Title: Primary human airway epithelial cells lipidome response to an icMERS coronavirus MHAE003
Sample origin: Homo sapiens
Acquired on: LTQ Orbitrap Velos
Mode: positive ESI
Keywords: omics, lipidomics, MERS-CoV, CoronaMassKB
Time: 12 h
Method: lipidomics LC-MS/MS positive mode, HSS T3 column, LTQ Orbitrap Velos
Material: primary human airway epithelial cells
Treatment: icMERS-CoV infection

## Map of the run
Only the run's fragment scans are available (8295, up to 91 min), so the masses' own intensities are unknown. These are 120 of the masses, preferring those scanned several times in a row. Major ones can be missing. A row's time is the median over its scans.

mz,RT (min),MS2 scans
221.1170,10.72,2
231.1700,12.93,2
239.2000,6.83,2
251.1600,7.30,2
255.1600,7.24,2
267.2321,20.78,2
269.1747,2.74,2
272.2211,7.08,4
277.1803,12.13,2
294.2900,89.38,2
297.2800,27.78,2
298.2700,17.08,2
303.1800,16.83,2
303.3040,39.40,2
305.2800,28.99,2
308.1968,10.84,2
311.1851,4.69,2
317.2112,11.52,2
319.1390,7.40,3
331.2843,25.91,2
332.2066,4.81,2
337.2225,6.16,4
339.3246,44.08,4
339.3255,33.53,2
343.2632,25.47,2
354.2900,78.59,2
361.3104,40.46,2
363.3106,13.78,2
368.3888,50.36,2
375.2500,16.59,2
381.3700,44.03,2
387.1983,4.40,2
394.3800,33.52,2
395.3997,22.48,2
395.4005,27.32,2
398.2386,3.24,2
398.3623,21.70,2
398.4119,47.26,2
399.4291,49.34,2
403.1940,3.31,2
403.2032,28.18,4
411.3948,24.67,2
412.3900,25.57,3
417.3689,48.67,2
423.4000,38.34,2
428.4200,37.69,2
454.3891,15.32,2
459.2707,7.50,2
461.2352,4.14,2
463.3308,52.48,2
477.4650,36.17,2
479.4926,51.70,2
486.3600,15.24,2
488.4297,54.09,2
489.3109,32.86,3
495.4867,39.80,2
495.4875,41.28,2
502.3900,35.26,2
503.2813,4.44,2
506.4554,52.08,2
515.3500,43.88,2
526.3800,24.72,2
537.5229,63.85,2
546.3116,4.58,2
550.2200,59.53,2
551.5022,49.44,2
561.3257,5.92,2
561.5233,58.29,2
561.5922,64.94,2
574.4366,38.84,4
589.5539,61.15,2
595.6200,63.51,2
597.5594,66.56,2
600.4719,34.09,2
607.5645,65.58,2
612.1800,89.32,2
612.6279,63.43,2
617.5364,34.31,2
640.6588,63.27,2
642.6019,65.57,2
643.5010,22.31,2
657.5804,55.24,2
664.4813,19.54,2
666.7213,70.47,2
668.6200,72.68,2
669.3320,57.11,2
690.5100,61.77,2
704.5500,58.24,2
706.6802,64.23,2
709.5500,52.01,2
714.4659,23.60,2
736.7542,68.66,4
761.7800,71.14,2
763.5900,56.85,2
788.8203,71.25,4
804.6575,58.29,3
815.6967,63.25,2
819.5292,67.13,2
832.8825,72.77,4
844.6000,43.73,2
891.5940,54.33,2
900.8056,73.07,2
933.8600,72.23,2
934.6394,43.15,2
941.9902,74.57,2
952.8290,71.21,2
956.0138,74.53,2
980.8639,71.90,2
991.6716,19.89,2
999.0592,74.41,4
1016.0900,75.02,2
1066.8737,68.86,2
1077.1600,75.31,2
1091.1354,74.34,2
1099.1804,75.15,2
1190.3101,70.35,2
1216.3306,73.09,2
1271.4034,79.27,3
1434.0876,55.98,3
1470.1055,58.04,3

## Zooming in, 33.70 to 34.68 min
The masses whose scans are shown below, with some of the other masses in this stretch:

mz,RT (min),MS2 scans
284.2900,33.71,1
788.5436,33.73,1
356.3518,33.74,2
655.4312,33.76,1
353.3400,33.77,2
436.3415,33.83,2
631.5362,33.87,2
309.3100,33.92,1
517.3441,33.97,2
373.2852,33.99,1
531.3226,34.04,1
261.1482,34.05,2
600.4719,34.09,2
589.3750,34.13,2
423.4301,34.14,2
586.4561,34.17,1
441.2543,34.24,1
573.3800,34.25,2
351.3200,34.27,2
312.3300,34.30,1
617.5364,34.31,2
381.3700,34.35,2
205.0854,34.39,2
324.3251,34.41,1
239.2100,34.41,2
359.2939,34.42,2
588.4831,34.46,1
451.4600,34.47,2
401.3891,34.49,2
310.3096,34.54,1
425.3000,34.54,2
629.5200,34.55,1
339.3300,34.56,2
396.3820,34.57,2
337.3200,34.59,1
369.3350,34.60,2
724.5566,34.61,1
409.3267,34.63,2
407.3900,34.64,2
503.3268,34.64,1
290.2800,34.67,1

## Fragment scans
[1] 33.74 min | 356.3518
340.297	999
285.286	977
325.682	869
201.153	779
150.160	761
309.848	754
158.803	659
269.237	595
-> The ion is C22H46NO2+. Much of the strong signal is not assigned to this ion.

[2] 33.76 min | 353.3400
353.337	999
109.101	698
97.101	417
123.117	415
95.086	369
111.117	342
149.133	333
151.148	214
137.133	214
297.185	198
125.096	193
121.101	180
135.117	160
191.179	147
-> Ion C23H45O2+, likely [M+H]+ of C23H44O2; structure open.
Peak formulas, by exact mass: 95.086: C7H11+; 97.101: C7H13+; 109.101: C8H13+; 111.117: C8H15+; 121.101: C9H13+; 123.117: C9H15+; 125.096: C8H13O+; 135.117: C10H15+; 137.133: C10H17+; 149.133: C11H17+; 151.148: C11H19+; 191.179: C14H23+

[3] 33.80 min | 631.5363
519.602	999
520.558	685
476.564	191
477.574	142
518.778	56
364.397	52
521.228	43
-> Reads as inorganic or metal-containing ion. This scan alone may not settle the call.

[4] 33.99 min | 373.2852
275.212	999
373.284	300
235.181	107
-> Ion C23H37N2O2+, likely [M+H]+ of C23H36N2O2; structure open.
Peak formulas, by exact mass: 235.181: C14H23N2O+; 275.212: C17H27N2O+; 373.284: precursor

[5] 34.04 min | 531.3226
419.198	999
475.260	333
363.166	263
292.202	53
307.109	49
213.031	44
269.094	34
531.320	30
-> Best ion formula, uncertain: C31H48O5P+.
Peak formulas, by exact mass: 213.031: C9H10O4P+; 307.109: C16H20O4P+; 419.198: C23H32O5P+; 475.260: C27H40O5P+; 531.320: precursor

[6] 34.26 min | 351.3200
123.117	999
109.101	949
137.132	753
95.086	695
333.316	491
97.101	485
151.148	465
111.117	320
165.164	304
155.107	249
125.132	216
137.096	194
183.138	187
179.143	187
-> Small ions: 151.148 C11H19+, 137.132 C10H17+, 125.132 C9H17+, 123.117 C9H15+, 111.117 C8H15+, 109.101 C8H13+, 97.101 C7H13+, 95.086 C7H11+.

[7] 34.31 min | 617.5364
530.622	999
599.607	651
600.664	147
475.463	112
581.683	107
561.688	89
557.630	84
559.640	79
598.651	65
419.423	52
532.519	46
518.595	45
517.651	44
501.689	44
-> Reads as inorganic or metal-containing ion.

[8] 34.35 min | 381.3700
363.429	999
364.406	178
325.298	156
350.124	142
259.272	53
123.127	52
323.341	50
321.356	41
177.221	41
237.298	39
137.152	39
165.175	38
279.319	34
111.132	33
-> Best ion formula, uncertain: C25H49O2+. This scan alone may not settle the call. Much of the strong signal is not assigned to this ion.

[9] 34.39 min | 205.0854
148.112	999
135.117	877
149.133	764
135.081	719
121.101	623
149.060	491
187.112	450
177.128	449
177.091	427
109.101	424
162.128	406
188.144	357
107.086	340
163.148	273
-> The ion is C12H13O3+. May be an in-source fragment.

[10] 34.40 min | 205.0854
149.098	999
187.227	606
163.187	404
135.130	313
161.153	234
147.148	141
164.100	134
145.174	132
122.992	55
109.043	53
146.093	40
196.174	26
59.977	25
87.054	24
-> Best ion formula, uncertain: C12H13O3+. This scan alone may not settle the call. Much of the strong signal is not assigned to this ion.

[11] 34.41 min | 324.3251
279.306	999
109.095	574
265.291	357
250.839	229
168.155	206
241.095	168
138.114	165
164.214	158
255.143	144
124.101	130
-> Best ion formula, uncertain: C21H42NO+. Much of the strong signal is not assigned to this ion.

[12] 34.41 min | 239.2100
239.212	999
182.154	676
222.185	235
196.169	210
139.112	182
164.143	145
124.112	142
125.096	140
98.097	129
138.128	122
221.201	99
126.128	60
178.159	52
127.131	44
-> Ion C14H27N2O+, likely [M+H]+ of C14H26N2O; structure open.
Peak formulas, by exact mass: 98.097: C6H12N+; 124.112: C8H14N+; 125.096: C8H13O+; 126.128: C8H16N+; 138.128: C9H16N+; 139.112: C9H15O+; 164.143: C11H18N+; 178.159: C12H20N+; 182.154: C11H20NO+; 196.169: C12H22NO+; 221.201: C14H25N2+; 222.185: C14H24NO+; 239.212: precursor

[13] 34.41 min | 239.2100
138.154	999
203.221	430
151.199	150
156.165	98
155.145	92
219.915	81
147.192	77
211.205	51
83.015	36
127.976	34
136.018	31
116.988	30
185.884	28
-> The ion is C14H27N2O+. This scan alone may not settle the call. Much of the strong signal is not assigned to this ion.

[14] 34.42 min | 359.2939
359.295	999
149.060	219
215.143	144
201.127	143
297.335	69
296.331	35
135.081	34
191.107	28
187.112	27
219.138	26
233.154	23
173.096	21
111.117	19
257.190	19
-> Ranked ion formulas (unconfirmed): C24H39O2+, score 0.88. Assuming C24H39O2+: assigned ions: 257.190 C18H25O+, 233.154 C15H21O2+, 219.138 C14H19O2+, 215.143 C15H19O+, 201.127 C14H17O+, 191.107 C12H15O2+, 187.112 C13H15O+, 173.096 C12H13O+, 149.060 C9H9O2+, 135.081 C9H11O+, 111.117 C8H15+.

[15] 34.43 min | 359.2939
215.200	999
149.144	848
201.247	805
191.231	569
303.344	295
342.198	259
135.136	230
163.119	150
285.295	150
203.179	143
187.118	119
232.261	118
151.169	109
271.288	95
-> Best ion formula, uncertain: C24H39O2+. Much of the strong signal is not assigned to this ion.

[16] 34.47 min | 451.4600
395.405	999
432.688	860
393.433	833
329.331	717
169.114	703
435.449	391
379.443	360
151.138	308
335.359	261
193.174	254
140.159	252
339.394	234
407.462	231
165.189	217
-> The ion is C29H59N2O+. This scan alone may not settle the call.

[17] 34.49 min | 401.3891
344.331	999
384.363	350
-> Ion C27H49N2+, likely [M+H]+ of C27H48N2; structure open.
Peak formulas, by exact mass: 344.331: C24H42N+; 384.363: C27H46N+

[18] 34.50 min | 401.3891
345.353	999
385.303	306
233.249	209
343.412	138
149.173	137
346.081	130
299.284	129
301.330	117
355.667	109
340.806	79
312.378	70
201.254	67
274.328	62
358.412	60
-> The ion is C27H49N2+. This scan alone may not settle the call. Much of the strong signal is not assigned to this ion.

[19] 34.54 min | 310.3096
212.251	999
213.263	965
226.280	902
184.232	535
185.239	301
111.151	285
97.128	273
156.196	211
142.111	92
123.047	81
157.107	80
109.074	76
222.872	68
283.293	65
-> Best ion formula, uncertain: C20H40NO+. Much of the strong signal is not assigned to this ion.

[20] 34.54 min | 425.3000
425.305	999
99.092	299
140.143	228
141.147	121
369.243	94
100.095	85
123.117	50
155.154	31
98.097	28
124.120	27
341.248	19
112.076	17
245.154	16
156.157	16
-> Small ions: 155.154 C9H19N2+, 140.143 C9H18N+, 123.117 C9H15+, 99.092 C5H11N2+, 98.097 C6H12N+.

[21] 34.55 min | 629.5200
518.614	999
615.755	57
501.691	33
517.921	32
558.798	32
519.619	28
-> Reads as inorganic or metal-containing ion. This scan alone may not settle the call.

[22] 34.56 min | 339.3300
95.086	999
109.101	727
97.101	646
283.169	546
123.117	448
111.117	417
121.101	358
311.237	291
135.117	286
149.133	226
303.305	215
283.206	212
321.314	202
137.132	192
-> Small ions: 137.132 C10H17+, 135.117 C10H15+, 123.117 C9H15+, 121.101 C9H13+, 111.117 C8H15+, 109.101 C8H13+, 97.101 C7H13+, 95.086 C7H11+.

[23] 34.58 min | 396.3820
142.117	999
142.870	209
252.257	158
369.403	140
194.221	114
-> The ion is C25H50NO2+. This scan alone may not settle the call. Much of the strong signal is not assigned to this ion.

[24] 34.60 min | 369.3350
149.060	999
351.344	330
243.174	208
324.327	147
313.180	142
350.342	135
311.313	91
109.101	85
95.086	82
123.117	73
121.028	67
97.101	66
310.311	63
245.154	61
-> Small ions: 123.117 C9H15+, 109.101 C8H13+, 97.101 C7H13+, 95.086 C7H11+.

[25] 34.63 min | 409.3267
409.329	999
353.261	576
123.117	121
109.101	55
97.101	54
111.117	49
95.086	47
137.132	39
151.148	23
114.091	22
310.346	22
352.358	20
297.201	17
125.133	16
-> Small ions: 137.132 C10H17+, 123.117 C9H15+, 111.117 C8H15+, 109.101 C8H13+, 97.101 C7H13+, 95.086 C7H11+.

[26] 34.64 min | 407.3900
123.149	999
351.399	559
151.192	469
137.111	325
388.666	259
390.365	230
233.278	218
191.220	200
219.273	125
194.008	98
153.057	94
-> The ion is C27H51O2+. This scan alone may not settle the call. Much of the strong signal is not assigned to this ion.

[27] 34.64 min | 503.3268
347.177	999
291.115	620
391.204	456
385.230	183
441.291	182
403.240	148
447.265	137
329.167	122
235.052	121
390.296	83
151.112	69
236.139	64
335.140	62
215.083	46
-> Ion C30H48O4P+, likely [M+H]+ of C30H47O4P; structure open. Class: Benzene and substituted derivatives.
Ranked candidates for C30H47O4P [M+H]+: bis(2,4-ditert-butylphenyl) 2-hydroxyethyl phosphite, CC(C)(C)c1ccc(OP(OCCO)Oc2ccc(C(C)(C)C)cc2C(C)(C)C)c(C(C)(C)C)c1 (42%); other (58%)
Peak formulas, by exact mass: 151.112: C10H15O+; 215.083: C10H16O3P+; 235.052: C12H12O3P+; 291.115: C16H20O3P+; 335.140: C18H24O4P+; 347.177: C20H28O3P+; 391.204: C22H32O4P+; 403.240: C24H36O3P+; 447.265: C26H40O4P+

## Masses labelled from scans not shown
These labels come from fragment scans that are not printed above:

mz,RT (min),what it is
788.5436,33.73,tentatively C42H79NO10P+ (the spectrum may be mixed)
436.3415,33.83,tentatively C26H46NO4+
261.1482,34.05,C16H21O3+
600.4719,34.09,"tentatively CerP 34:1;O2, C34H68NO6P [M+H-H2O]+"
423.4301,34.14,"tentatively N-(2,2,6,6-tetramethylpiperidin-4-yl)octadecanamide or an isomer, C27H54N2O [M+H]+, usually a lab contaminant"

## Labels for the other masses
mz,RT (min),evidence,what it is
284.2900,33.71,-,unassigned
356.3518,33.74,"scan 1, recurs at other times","probably C22H46NO2+ (the spectrum may be mixed) (perhaps background, or a peak's tail)"
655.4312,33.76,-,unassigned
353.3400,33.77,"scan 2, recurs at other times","probably C23H44O2 [M+H]+ (perhaps background, or a peak's tail)"
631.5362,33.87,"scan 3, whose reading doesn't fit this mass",unassigned
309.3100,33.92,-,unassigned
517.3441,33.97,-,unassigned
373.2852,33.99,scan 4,probably C23H36N2O2 [M+H]+
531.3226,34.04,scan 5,tentatively C31H48O5P+
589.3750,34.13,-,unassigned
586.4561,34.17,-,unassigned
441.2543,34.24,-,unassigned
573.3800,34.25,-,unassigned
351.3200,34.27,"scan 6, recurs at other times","unassigned (perhaps background, or a peak's tail)"
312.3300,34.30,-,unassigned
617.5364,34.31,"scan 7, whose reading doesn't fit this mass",unassigned
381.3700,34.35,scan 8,tentatively C25H49O2+ (the spectrum may be mixed)
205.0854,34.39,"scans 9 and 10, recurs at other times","probably C12H13O3+ (perhaps background, or a peak's tail)"
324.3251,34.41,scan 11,tentatively C21H42NO+ (the spectrum may be mixed)
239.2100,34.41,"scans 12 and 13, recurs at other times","probably C14H26N2O [M+H]+ (perhaps background, or a peak's tail)"
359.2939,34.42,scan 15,tentatively C24H39O2+ (the spectrum may be mixed)
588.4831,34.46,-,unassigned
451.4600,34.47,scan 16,probably C29H59N2O+
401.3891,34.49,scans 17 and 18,probably C27H48N2 [M+H]+
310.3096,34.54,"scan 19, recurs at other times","tentatively C20H40NO+ (the spectrum may be mixed) (perhaps background, or a peak's tail)"
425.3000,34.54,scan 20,unassigned
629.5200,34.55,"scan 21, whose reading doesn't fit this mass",unassigned
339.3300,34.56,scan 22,unassigned
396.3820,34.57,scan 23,probably C25H50NO2+ (the spectrum may be mixed)
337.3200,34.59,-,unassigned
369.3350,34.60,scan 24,unassigned
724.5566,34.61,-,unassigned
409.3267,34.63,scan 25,unassigned
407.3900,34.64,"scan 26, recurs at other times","probably C27H51O2+ (the spectrum may be mixed) (perhaps background, or a peak's tail)"
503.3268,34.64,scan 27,probably C30H47O4P [M+H]+
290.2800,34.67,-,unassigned